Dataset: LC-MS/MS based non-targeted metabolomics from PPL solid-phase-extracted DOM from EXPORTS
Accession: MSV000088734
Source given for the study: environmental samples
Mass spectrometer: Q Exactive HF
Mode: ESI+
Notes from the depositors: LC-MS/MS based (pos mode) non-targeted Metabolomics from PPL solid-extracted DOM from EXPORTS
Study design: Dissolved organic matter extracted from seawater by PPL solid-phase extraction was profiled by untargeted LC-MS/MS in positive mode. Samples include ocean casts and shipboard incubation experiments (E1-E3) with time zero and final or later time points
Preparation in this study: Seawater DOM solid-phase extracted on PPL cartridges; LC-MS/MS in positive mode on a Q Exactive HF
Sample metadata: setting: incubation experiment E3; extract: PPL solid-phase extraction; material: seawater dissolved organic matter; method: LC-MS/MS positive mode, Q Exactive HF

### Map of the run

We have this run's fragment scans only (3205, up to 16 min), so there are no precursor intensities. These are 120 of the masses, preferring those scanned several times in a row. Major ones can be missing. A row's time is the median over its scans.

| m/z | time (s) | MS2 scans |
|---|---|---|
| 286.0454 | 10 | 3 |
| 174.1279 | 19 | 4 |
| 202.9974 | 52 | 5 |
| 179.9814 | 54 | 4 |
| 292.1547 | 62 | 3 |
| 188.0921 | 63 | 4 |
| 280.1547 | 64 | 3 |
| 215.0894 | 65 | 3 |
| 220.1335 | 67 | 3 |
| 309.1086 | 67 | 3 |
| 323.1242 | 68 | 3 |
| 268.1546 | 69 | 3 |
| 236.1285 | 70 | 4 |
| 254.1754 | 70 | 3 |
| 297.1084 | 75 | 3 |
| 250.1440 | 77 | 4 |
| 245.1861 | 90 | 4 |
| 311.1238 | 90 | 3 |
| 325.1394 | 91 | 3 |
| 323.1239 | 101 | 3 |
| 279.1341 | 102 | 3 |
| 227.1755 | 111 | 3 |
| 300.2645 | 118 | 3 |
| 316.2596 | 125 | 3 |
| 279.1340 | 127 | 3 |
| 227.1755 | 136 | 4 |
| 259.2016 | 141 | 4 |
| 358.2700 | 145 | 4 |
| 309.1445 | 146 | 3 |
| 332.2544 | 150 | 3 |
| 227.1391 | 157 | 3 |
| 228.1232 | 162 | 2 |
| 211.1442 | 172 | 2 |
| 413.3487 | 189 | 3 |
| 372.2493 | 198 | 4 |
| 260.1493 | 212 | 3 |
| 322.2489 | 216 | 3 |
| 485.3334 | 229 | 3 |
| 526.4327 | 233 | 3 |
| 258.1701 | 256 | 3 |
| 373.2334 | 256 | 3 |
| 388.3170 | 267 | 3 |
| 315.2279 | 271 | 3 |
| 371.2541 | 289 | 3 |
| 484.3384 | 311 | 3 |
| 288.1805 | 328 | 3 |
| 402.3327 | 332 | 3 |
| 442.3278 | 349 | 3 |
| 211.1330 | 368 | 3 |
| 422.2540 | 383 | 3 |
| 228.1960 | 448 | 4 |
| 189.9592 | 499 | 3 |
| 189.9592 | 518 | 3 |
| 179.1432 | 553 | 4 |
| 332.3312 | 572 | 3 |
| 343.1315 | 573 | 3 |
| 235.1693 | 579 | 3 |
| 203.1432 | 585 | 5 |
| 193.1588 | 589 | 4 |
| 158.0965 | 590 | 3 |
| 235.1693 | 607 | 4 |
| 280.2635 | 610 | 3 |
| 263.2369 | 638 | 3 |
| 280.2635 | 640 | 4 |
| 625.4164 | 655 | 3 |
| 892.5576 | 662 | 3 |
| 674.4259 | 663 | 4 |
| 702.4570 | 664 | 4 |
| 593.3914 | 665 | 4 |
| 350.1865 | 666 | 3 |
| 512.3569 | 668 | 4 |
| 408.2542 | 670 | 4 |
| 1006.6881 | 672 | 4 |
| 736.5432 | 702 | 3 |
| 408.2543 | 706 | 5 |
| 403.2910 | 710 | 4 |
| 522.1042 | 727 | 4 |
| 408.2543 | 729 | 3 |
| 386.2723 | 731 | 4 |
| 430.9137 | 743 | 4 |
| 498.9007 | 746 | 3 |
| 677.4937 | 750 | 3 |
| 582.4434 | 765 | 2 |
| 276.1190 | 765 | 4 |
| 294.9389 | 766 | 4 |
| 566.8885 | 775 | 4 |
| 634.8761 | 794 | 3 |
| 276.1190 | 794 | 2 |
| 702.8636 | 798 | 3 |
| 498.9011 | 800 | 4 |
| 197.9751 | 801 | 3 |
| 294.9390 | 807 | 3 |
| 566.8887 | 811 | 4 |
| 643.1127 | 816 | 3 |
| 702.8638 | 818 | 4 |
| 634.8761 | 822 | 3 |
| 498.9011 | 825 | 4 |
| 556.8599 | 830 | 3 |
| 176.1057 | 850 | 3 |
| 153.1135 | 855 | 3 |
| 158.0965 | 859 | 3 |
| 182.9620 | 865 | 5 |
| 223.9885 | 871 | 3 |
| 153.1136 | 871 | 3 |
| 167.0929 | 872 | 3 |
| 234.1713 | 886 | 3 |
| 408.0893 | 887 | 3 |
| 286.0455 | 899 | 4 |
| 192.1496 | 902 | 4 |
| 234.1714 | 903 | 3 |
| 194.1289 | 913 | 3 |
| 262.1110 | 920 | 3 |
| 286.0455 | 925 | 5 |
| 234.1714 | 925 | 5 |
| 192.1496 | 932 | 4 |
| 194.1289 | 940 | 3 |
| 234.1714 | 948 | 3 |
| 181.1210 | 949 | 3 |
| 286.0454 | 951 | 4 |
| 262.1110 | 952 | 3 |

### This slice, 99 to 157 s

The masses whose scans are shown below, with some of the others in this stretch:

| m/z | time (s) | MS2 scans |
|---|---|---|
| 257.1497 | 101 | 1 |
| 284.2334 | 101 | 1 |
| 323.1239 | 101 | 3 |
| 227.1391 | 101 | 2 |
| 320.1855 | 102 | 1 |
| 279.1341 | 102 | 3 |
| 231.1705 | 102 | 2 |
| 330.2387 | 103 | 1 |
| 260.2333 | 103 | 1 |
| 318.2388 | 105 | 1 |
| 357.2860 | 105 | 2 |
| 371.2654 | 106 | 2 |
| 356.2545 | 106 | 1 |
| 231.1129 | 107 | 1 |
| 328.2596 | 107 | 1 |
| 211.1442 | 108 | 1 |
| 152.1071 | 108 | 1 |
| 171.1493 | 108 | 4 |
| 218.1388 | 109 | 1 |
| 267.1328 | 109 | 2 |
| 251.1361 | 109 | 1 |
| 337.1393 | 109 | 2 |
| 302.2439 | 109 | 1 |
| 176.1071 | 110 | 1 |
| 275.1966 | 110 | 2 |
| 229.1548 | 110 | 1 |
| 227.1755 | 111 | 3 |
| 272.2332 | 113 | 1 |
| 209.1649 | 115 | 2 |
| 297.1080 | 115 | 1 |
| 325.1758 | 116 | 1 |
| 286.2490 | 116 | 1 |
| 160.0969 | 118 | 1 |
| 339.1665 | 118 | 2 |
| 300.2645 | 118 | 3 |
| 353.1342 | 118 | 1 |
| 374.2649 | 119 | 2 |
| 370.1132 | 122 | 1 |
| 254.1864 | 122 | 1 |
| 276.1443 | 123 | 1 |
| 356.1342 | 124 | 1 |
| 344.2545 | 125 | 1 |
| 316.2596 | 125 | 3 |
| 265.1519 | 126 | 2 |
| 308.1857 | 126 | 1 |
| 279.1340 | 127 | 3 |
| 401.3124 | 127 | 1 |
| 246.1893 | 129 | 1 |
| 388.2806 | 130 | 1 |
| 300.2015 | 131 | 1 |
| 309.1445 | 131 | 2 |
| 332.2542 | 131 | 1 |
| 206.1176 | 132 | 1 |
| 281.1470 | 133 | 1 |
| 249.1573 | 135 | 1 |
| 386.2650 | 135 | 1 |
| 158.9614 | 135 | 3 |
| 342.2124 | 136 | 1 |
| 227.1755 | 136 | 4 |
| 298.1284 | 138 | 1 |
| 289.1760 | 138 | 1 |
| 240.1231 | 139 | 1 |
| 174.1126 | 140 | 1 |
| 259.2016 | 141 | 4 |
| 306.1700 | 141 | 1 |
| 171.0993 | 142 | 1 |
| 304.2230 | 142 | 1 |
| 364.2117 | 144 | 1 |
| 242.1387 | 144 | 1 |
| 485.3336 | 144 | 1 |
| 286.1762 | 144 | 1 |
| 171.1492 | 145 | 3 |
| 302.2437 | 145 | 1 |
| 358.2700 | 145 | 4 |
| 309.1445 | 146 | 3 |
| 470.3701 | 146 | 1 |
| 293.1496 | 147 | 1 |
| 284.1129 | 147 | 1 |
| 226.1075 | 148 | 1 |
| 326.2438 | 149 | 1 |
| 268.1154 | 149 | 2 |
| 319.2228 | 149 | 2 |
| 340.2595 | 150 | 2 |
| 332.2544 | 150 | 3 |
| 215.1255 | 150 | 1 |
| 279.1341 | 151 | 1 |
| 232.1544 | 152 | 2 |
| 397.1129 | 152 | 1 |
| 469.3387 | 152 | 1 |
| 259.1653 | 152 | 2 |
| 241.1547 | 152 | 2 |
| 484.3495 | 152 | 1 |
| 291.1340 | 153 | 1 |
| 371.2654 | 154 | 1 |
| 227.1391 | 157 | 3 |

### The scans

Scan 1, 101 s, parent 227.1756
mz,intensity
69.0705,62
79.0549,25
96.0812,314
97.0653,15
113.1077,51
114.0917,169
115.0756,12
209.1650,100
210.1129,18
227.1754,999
The ion is C12H23N2O2+. Confidence 0.99.
Fragment ions: 69.0705 C5H9+; 79.0549 C6H7+; 96.0812 C6H10N+; 97.0653 C6H9O+; 113.1077 C6H13N2+; 114.0917 C6H12NO+; 209.1650 C12H21N2O+; 227.1754 C12H23N2O2+ precursor

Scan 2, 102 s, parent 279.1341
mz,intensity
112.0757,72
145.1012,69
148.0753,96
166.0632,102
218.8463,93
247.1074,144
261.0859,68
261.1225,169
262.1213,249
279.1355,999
Best ion formula, uncertain: C14H19N2O4+. A better scan would help confirm this.

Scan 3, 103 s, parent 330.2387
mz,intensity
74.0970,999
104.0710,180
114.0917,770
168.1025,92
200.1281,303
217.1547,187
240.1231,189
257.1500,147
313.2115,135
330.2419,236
The ion is C16H32N3O4+. Confidence 0.94.
Fragment ions: 74.0970 C4H12N+; 104.0710 C4H10NO2+; 114.0917 C6H12NO+; 168.1025 C9H14NO2+; 200.1281 C10H18NO3+; 217.1547 C10H21N2O3+; 257.1500 C12H21N2O4+; 330.2419 C16H32N3O4+ precursor

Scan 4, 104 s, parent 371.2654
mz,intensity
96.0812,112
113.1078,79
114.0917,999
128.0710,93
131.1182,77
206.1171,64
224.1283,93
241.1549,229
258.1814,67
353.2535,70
Ion C18H35N4O4+, likely [M+H]+ of C18H34N4O4; structure open. Confidence 0.93.
Fragment ions: 96.0812 C6H10N+; 113.1078 C6H13N2+; 114.0917 C6H12NO+; 128.0710 C6H10NO2+; 131.1182 C6H15N2O+; 224.1283 C12H18NO3+; 241.1549 C12H21N2O3+; 258.1814 C12H24N3O3+
Structure candidates for C18H34N4O4 [M+H]+, most likely first: 7% NC(=O)CCCCCNC(=O)CCCCC(=O)NCCCCCC(N)=O (in silico); 4% NC(=O)CCCCCNC(=O)CCCCCNC(=O)CCCCC(N)=O (in silico); 89% not listed

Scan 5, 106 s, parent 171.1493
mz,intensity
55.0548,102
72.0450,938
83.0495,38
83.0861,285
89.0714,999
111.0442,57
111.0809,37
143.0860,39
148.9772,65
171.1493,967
Ion C9H19N2O+, likely [M+H]+ of C9H18N2O; structure open. Confidence 0.89.
Fragment ions: 55.0548 C4H7+; 72.0450 C3H6NO+; 83.0861 C6H11+; 89.0714 C3H9N2O+; 171.1493 C9H19N2O+ precursor
Structure candidates for C9H18N2O [M+H]+, most likely first: 14% 3-Cyclohexyl-1,1-dimethylurea, CN(C)C(=O)NC1CCCCC1; 86% not listed

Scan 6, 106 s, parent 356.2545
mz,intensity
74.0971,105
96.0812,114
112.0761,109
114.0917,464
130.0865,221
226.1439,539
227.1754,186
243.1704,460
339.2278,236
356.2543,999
The ion is C18H34N3O4+. Confidence 0.99.
Fragment ions: 74.0971 C4H12N+; 96.0812 C6H10N+; 112.0761 C6H10NO+; 114.0917 C6H12NO+; 130.0865 C6H12NO2+; 226.1439 C12H20NO3+; 227.1754 C12H23N2O2+; 243.1704 C12H23N2O3+; 356.2543 C18H34N3O4+ precursor

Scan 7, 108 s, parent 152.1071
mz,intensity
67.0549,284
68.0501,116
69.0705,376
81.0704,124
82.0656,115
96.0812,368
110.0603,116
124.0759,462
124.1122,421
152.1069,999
The ion is C9H14NO+. Confidence 1.00.
Fragment ions: 67.0549 C5H7+; 68.0501 C4H6N+; 69.0705 C5H9+; 81.0704 C6H9+; 82.0656 C5H8N+; 96.0812 C6H10N+; 110.0603 C6H8NO+; 124.0759 C7H10NO+; 124.1122 C8H14N+; 152.1069 C9H14NO+ precursor

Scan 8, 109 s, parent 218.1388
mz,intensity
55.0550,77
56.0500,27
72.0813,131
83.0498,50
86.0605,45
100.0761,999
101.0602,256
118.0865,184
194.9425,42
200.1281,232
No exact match. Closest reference: 3-hydroxynonanoyl 2-aminopentanoic acid, CCCCCCC(O)CC(=O)NC(CCC)C(=O)O ([M+H]+ 274.2013), shifted by -56.0626 (-C4H8). So [M+H]+ of C10H19NO4. Reads as C4H8 fewer (shorter chain). The scaffold is a hypothesis.
Fragment ions: 55.0550 C4H7+; 56.0500 C3H6N+; 83.0498 C5H7O+; 100.0761 C5H10NO+; 101.0602 C5H9O2+; 118.0865 C5H12NO2+; 200.1281 C10H18NO3+

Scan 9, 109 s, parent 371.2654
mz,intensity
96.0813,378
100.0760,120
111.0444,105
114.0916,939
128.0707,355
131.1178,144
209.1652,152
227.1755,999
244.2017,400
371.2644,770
Ion C18H35N4O4+, likely [M+H]+ of C18H34N4O4; structure open. Confidence 0.93.
Fragment ions: 96.0813 C6H10N+; 100.0760 C5H10NO+; 111.0444 C6H7O2+; 114.0916 C6H12NO+; 128.0707 C6H10NO2+; 131.1178 C6H15N2O+; 209.1652 C12H21N2O+; 227.1755 C12H23N2O2+; 371.2644 C18H35N4O4+ precursor

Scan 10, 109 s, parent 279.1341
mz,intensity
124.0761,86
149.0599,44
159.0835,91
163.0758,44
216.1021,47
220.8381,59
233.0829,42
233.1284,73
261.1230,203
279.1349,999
Best ion formula, uncertain: C14H19N2O4+. Confidence 0.80.
Fragment ions: 124.0761 C7H10NO+; 149.0599 C9H9O2+; 163.0758 C10H11O2+; 216.1021 C13H14NO2+; 233.1284 C13H17N2O2+; 279.1349 C14H19N2O4+ precursor

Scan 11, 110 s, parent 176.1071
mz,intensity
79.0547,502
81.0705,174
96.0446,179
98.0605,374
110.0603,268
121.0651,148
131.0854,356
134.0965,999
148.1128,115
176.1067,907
The ion is C11H14NO+. Confidence 1.00.
Fragment ions: 79.0547 C6H7+; 81.0705 C6H9+; 96.0446 C5H6NO+; 98.0605 C5H8NO+; 110.0603 C6H8NO+; 121.0651 C8H9O+; 131.0854 C10H11+; 134.0965 C9H12N+; 148.1128 C10H14N+; 176.1067 C11H14NO+ precursor

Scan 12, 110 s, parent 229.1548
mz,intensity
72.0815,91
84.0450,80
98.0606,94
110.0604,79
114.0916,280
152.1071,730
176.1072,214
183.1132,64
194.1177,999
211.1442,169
Best ion formula, uncertain: C11H21N2O3+. Confidence 0.90.
Fragment ions: 72.0815 C4H10N+; 84.0450 C4H6NO+; 98.0606 C5H8NO+; 110.0604 C6H8NO+; 114.0916 C6H12NO+; 152.1071 C9H14NO+; 176.1072 C11H14NO+; 183.1132 C9H15N2O2+; 194.1177 C11H16NO2+; 211.1442 C11H19N2O2+

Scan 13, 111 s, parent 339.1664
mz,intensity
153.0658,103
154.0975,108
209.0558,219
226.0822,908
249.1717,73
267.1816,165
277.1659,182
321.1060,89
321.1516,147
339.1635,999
Low-mass fragments fit 154.0975 C7H12N3O+.

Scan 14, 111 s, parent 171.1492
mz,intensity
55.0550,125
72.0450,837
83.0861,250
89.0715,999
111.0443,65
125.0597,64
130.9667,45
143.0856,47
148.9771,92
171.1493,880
Ion C9H19N2O+, likely [M+H]+ of C9H18N2O; structure open. Confidence 0.89.
Fragment ions: 55.0550 C4H7+; 72.0450 C3H6NO+; 83.0861 C6H11+; 89.0715 C3H9N2O+; 171.1493 C9H19N2O+ precursor
Structure candidates for C9H18N2O [M+H]+, most likely first: 14% 3-Cyclohexyl-1,1-dimethylurea, CN(C)C(=O)NC1CCCCC1; 86% not listed

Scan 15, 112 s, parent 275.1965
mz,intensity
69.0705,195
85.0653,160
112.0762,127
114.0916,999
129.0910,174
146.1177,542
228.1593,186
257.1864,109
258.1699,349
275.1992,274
Ion C13H27N2O4+, likely [M+H]+ of C13H26N2O4; structure open. Confidence 0.98.
Fragment ions: 69.0705 C5H9+; 85.0653 C5H9O+; 112.0762 C6H10NO+; 114.0916 C6H12NO+; 129.0910 C7H13O2+; 146.1177 C7H16NO2+; 228.1593 C12H22NO3+; 257.1864 C13H25N2O3+; 258.1699 C13H24NO4+; 275.1992 C13H27N2O4+ precursor

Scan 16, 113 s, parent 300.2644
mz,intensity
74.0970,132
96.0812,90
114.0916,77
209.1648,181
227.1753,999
Best ion formula, uncertain: C16H34N3O2+. Confidence 0.67.
Fragment ions: 74.0970 C4H12N+; 96.0812 C6H10N+; 114.0916 C6H12NO+; 227.1753 C12H23N2O2+

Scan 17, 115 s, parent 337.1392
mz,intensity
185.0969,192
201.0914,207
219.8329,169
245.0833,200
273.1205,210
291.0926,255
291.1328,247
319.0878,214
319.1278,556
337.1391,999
Ion C16H21N2O6+, likely [M+H]+ of C16H20N2O6; structure open. A better scan would help confirm this. Confidence 0.76.
Fragment ions: 185.0969 C13H13O+; 201.0914 C13H13O2+; 337.1391 C16H21N2O6+ precursor

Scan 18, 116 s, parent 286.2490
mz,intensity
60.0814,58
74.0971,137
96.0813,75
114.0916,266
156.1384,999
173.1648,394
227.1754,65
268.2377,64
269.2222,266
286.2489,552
Ion C15H32N3O2+, likely [M+H]+ of C15H31N3O2; structure open. Confidence 0.99.
Fragment ions: 60.0814 C3H10N+; 74.0971 C4H12N+; 96.0813 C6H10N+; 114.0916 C6H12NO+; 156.1384 C9H18NO+; 173.1648 C9H21N2O+; 227.1754 C12H23N2O2+; 286.2489 C15H32N3O2+ precursor

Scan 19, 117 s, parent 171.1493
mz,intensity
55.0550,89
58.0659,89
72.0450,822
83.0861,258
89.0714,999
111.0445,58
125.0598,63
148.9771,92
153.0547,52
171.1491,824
Ion C9H19N2O+, likely [M+H]+ of C9H18N2O; structure open. Confidence 0.88.
Fragment ions: 55.0550 C4H7+; 58.0659 C3H8N+; 72.0450 C3H6NO+; 83.0861 C6H11+; 89.0714 C3H9N2O+; 171.1491 C9H19N2O+ precursor
Structure candidates for C9H18N2O [M+H]+, most likely first: 14% 3-Cyclohexyl-1,1-dimethylurea, CN(C)C(=O)NC1CCCCC1; 86% not listed

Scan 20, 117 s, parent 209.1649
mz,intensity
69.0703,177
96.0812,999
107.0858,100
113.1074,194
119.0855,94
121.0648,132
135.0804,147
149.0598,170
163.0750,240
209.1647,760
The ion is C12H21N2O+. A better scan would help confirm this. Confidence 0.97.
Fragment ions: 69.0703 C5H9+; 96.0812 C6H10N+; 107.0858 C8H11+; 113.1074 C6H13N2+; 119.0855 C9H11+; 121.0648 C8H9O+; 135.0804 C9H11O+; 209.1647 C12H21N2O+ precursor

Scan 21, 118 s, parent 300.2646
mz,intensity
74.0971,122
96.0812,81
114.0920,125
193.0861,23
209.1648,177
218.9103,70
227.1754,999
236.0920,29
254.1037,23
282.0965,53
Best ion formula, uncertain: C16H34N3O2+. Confidence 0.67.
Fragment ions: 74.0971 C4H12N+; 96.0812 C6H10N+; 114.0920 C6H12NO+; 227.1754 C12H23N2O2+

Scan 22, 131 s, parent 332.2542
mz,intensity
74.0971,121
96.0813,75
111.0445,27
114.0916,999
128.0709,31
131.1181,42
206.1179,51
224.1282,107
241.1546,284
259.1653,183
Best ion formula, uncertain: C16H34N3O4+. Confidence 0.57.
Fragment ions: 74.0971 C4H12N+; 96.0813 C6H10N+; 114.0916 C6H12NO+; 131.1181 C6H15N2O+; 259.1653 C12H23N2O4+

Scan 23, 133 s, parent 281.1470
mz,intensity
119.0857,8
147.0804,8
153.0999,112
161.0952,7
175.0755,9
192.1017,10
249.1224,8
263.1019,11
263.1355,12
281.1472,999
Ion C12H22N2NaO4+, likely [M+Na]+ of C12H22N2O4; structure open. Confidence 0.74.
Fragment ions: 119.0857 C9H11+; 147.0804 C10H11O+; 153.0999 C6H14N2NaO+; 161.0952 C9H14NaO+; 175.0755 C11H11O2+; 192.1017 C11H14NO2+; 249.1224 C11H18N2NaO3+; 281.1472 C12H22N2NaO4+ precursor

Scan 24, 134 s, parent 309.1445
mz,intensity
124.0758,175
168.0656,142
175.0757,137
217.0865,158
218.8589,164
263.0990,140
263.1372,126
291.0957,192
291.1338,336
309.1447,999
Best ion formula, uncertain: C15H21N2O5+. Confidence 0.67.
Fragment ions: 124.0758 C7H10NO+; 168.0656 C8H10NO3+; 175.0757 C11H11O2+; 217.0865 C13H13O3+; 309.1447 C15H21N2O5+ precursor

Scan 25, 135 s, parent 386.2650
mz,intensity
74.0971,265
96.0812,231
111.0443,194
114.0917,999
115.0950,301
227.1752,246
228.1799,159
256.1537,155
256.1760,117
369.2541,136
Low-mass fragments fit 114.0917 C6H12NO+, 111.0443 C6H7O2+, 96.0812 C6H10N+, 74.0971 C4H12N+.

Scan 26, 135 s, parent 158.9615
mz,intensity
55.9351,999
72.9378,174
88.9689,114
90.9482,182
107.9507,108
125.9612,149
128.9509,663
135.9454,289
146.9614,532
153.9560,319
Reads as salt cluster ion. Confidence 0.80.

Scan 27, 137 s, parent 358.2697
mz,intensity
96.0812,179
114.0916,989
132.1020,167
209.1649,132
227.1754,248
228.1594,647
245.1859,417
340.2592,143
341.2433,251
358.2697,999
Likely 6-[6-(6-aminohexanoylamino)hexanoylamino]hexanoic acid, NCCCCCC(=O)NCCCCCC(=O)NCCCCCC(=O)O (C18H35N3O4, [M+H]+). Confidence 0.71.
Fragment ions: 96.0812 C6H10N+; 114.0916 C6H12NO+ from *C(=O)CCCCCN; 132.1020 C6H14NO2+ from *NCCCCCC(=O)O; 209.1649 C12H21N2O+; 227.1754 C12H23N2O2+ from *C(=O)CCCCCNC(=O)CCCCCN; 228.1594 C12H22NO3+ from *CCCCCC(=O)NCCCCCC(=O)O; 245.1859 C12H25N2O3+ from *NCCCCCC(=O)NCCCCCC(=O)O; 358.2697 C18H36N3O4+ precursor
Structure candidates for C18H35N3O4 [M+H]+, most likely first: 71% 6-[6-(6-aminohexanoylamino)hexanoylamino]hexanoic acid, NCCCCCC(=O)NCCCCCC(=O)NCCCCCC(=O)O; 29% not listed

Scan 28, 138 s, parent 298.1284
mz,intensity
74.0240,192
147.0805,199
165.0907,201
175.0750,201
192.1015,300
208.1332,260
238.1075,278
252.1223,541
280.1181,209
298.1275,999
Precursor loses H2O to 280.1181, C2H4O2 to 238.1075. Low-mass fragments fit 147.0805 C10H11O+, 74.0240 C2H4NO2+.

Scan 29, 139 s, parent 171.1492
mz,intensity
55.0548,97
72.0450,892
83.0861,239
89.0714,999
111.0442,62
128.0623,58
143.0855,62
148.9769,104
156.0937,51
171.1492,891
Ion C9H19N2O+, likely [M+H]+ of C9H18N2O; structure open. Confidence 0.88.
Fragment ions: 55.0548 C4H7+; 72.0450 C3H6NO+; 83.0861 C6H11+; 89.0714 C3H9N2O+; 171.1492 C9H19N2O+ precursor
Structure candidates for C9H18N2O [M+H]+, most likely first: 14% 3-Cyclohexyl-1,1-dimethylurea, CN(C)C(=O)NC1CCCCC1; 86% not listed

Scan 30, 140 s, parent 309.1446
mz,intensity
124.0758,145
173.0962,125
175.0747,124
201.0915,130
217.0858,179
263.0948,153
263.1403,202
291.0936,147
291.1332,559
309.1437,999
Best ion formula, uncertain: C15H21N2O5+. Confidence 0.57.
Fragment ions: 124.0758 C7H10NO+; 173.0962 C12H13O+; 201.0915 C13H13O2+; 217.0858 C13H13O3+; 263.1403 C14H19N2O3+; 309.1437 C15H21N2O5+ precursor

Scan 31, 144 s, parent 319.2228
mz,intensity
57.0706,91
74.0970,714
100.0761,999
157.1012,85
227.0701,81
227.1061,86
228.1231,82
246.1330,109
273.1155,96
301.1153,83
Ion C15H31N2O5+, likely [M+NH4]+ of C15H27NO5; structure open. A better scan would help confirm this. Confidence 0.75.
Fragment ions: 57.0706 C4H9+; 74.0970 C4H12N+; 100.0761 C5H10NO+; 157.1012 C12H13+

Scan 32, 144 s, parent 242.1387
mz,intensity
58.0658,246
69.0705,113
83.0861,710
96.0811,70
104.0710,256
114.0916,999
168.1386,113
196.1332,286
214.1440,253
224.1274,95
The ion is C12H20NO4+. A better scan would help confirm this. Confidence 0.97.
Fragment ions: 58.0658 C3H8N+; 69.0705 C5H9+; 83.0861 C6H11+; 96.0811 C6H10N+; 104.0710 C4H10NO2+; 114.0916 C6H12NO+; 168.1386 C10H18NO+; 196.1332 C11H18NO2+; 214.1440 C11H20NO3+

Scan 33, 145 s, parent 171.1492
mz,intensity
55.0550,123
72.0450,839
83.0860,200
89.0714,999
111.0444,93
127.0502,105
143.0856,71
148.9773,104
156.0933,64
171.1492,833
Ion C9H19N2O+, likely [M+H]+ of C9H18N2O; structure open. Confidence 0.87.
Fragment ions: 55.0550 C4H7+; 72.0450 C3H6NO+; 83.0860 C6H11+; 89.0714 C3H9N2O+; 171.1492 C9H19N2O+ precursor
Structure candidates for C9H18N2O [M+H]+, most likely first: 13% 3-Cyclohexyl-1,1-dimethylurea, CN(C)C(=O)NC1CCCCC1; 87% not listed

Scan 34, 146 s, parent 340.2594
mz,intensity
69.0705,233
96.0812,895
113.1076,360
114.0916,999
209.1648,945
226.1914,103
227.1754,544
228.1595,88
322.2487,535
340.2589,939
Likely O=C1CCCCCNC(=O)CCCCCNC(=O)CCCCCN1 (C18H33N3O3, [M+H]+). Confidence 0.75.
Fragment ions: 69.0705 C5H9+; 96.0812 C6H10N+; 113.1076 C6H13N2+; 114.0916 C6H12NO+; 209.1648 C12H21N2O+; 226.1914 C12H24N3O+; 227.1754 C12H23N2O2+; 228.1595 C12H22NO3+; 340.2589 C18H34N3O3+ precursor
Structure candidates for C18H33N3O3 [M+H]+, most likely first: 75% O=C1CCCCCNC(=O)CCCCCNC(=O)CCCCCN1; 25% not listed

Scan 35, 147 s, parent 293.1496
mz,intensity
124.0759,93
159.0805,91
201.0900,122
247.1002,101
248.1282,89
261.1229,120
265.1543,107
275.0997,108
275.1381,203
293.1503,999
Best ion formula, uncertain: C15H21N2O4+. Confidence 0.62.
Fragment ions: 124.0759 C7H10NO+; 159.0805 C11H11O+; 248.1282 C14H18NO3+; 293.1503 C15H21N2O4+ precursor

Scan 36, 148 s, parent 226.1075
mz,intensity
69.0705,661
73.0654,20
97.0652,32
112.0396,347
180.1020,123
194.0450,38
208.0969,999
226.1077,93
Tentatively 6-(3-methyl-2,5-dioxopyrrol-1-yl)hexanoic acid, CC1=CC(=O)N(CCCCCC(=O)O)C1=O (C11H15NO4, [M+H]+). Confidence 0.60.
Fragment ions: 69.0705 C5H9+; 112.0396 C5H6NO2+; 180.1020 C10H14NO2+; 208.0969 C11H14NO3+; 226.1077 C11H16NO4+ precursor
Structure candidates for C11H15NO4 [M+H]+, most likely first: 60% 6-(3-methyl-2,5-dioxopyrrol-1-yl)hexanoic acid, CC1=CC(=O)N(CCCCCC(=O)O)C1=O; 6% 6-(furan-2-carbonylamino)hexanoic acid, O=C(O)CCCCCNC(=O)c1ccco1; 34% not listed

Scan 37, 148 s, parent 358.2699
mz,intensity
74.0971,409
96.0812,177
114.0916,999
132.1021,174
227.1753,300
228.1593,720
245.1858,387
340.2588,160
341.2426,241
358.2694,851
Tentatively 6-[6-(6-aminohexanoylamino)hexanoylamino]hexanoic acid, NCCCCCC(=O)NCCCCCC(=O)NCCCCCC(=O)O (C18H35N3O4, [M+H]+). Confidence 0.69.
Fragment ions: 74.0971 C4H12N+; 96.0812 C6H10N+; 114.0916 C6H12NO+; 132.1021 C6H14NO2+; 227.1753 C12H23N2O2+; 228.1593 C12H22NO3+; 245.1858 C12H25N2O3+; 358.2694 C18H36N3O4+ precursor
Structure candidates for C18H35N3O4 [M+H]+, most likely first: 69% 6-[6-(6-aminohexanoylamino)hexanoylamino]hexanoic acid, NCCCCCC(=O)NCCCCCC(=O)NCCCCCC(=O)O; 31% not listed

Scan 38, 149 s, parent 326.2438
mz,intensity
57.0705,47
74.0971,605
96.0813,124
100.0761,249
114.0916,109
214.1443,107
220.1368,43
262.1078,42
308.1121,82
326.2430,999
Tentative formulas, best first: C17H32N3O3+ 0.62. Top candidate: [M+H]+ of C17H31N3O3. If C17H32N3O3+: peaks explained: 214.1443 C11H20NO3+, 114.0916 C6H12NO+, 100.0761 C5H10NO+, 96.0813 C6H10N+, 74.0971 C4H12N+, 57.0705 C4H9+.

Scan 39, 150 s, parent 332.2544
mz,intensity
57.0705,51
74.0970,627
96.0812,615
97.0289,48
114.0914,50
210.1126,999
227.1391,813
Low-mass fragments fit 114.0914 C6H12NO+, 96.0812 C6H10N+, 74.0970 C4H12N+, 57.0705 C4H9+. Tentative formulas, best first: C16H34N3O4+ 0.22.

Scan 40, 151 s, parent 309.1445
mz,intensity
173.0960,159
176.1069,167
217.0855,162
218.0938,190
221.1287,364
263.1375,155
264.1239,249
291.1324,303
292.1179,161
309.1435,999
Precursor loses NH3 to 292.1179, CH3NO to 264.1239.

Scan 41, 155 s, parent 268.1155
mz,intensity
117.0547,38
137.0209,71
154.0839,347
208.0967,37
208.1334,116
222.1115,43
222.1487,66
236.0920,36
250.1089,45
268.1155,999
Ion C11H19NNaO5+, likely [M+Na]+ of C11H19NO5; structure open. Confidence 0.96.
Fragment ions: 117.0547 C5H9O3+; 137.0209 C5H6NaO3+; 154.0839 C6H13NNaO2+; 208.0967 C11H14NO3+; 222.1115 C10H17NNaO3+; 268.1155 C11H19NNaO5+ precursor

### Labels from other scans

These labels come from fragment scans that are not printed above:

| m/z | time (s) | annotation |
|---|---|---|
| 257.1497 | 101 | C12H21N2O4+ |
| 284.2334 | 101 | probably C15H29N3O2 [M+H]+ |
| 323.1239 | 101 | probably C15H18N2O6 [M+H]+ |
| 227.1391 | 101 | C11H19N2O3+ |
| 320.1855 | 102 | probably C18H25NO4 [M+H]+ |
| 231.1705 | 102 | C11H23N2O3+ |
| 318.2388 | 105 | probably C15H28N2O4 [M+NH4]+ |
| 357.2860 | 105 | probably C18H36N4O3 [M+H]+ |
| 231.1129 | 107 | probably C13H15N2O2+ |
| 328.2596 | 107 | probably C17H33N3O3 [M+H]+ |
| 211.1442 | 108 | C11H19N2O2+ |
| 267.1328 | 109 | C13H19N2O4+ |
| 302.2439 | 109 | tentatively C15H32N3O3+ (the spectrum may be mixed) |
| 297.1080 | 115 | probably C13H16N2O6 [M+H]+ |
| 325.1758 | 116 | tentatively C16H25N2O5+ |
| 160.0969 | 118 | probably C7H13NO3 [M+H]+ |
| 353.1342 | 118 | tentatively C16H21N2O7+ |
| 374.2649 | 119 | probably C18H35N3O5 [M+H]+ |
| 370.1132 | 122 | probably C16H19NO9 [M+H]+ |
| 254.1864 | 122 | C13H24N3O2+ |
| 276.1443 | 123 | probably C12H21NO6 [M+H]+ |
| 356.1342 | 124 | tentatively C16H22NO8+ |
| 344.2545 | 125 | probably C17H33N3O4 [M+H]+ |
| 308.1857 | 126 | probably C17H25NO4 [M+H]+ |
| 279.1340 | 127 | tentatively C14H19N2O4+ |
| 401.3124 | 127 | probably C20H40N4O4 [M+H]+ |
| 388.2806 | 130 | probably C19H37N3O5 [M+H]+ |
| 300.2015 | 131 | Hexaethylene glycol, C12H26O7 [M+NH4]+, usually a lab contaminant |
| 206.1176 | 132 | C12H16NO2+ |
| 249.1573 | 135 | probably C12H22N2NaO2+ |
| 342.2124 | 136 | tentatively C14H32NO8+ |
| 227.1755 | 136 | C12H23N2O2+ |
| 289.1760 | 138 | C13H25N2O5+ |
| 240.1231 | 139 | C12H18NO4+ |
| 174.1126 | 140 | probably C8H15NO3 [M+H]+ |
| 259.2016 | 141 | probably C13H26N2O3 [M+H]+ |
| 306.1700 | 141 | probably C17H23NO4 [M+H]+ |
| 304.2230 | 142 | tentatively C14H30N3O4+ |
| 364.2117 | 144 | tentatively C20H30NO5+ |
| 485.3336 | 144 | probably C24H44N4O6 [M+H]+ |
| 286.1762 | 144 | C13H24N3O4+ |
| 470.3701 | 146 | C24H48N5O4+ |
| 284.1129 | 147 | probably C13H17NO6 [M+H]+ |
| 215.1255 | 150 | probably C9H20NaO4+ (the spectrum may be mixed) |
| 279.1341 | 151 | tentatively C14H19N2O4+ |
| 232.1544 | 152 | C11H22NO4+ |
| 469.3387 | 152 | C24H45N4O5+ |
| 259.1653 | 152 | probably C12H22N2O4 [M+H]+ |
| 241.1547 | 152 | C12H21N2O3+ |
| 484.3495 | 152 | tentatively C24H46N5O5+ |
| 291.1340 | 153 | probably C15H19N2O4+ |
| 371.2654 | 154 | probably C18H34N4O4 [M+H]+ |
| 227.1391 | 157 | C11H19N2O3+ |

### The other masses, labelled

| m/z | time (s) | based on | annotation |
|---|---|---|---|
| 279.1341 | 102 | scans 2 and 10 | tentatively C14H19N2O4+ |
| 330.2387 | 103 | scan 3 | C16H32N3O4+ |
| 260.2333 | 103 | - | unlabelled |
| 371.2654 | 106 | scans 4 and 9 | probably C18H34N4O4 [M+H]+ |
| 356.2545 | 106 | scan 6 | C18H34N3O4+ |
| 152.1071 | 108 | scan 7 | C9H14NO+ |
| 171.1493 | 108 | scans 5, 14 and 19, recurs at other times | probably C9H18N2O [M+H]+ (perhaps background, or a peak's tail) |
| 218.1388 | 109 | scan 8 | probably C10H19NO4 [M+H]+ |
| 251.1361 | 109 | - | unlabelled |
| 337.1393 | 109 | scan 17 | probably C16H20N2O6 [M+H]+ |
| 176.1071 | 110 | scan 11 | C11H14NO+ |
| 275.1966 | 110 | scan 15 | probably C13H26N2O4 [M+H]+ |
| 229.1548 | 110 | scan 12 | tentatively C11H21N2O3+ |
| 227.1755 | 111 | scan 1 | C12H23N2O2+ |
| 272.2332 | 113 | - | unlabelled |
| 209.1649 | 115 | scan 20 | probably C12H21N2O+ |
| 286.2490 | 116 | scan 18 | probably C15H31N3O2 [M+H]+ |
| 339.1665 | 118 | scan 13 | unlabelled |
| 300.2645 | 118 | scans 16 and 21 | tentatively C16H34N3O2+ |
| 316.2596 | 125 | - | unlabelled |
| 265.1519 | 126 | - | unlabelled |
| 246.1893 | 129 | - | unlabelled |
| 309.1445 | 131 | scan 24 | tentatively C15H21N2O5+ |
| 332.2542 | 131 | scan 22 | tentatively C16H34N3O4+ |
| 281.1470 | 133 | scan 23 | probably C12H22N2O4 [M+Na]+ |
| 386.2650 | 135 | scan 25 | unlabelled |
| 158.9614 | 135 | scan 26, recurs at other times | probably a salt cluster ion (perhaps background, or a peak's tail) |
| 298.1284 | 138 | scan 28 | unlabelled |
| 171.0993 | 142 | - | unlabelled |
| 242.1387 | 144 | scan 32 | probably C12H20NO4+ |
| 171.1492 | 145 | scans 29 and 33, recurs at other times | probably C9H18N2O [M+H]+ (perhaps background, or a peak's tail) |
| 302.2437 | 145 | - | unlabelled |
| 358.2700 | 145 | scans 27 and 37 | likely 6-[6-(6-aminohexanoylamino)hexanoylamino]hexanoic acid, C18H35N3O4 [M+H]+, usually a lab contaminant |
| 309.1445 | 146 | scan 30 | tentatively C15H21N2O5+ |
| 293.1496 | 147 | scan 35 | tentatively C15H21N2O4+ |
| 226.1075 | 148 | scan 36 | tentatively 6-(3-methyl-2,5-dioxopyrrol-1-yl)hexanoic acid, C11H15NO4 [M+H]+ |
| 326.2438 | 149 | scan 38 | unlabelled |
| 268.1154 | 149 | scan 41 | probably C11H19NO5 [M+Na]+ |
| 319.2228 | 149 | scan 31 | probably C15H27NO5 [M+NH4]+ |
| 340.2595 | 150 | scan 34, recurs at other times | likely O=C1CCCCCNC(=O)CCCCCNC(=O)CCCCCN1, C18H33N3O3 [M+H]+, usually a lab contaminant (perhaps background, or a peak's tail) |
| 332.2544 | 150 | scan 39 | unlabelled |
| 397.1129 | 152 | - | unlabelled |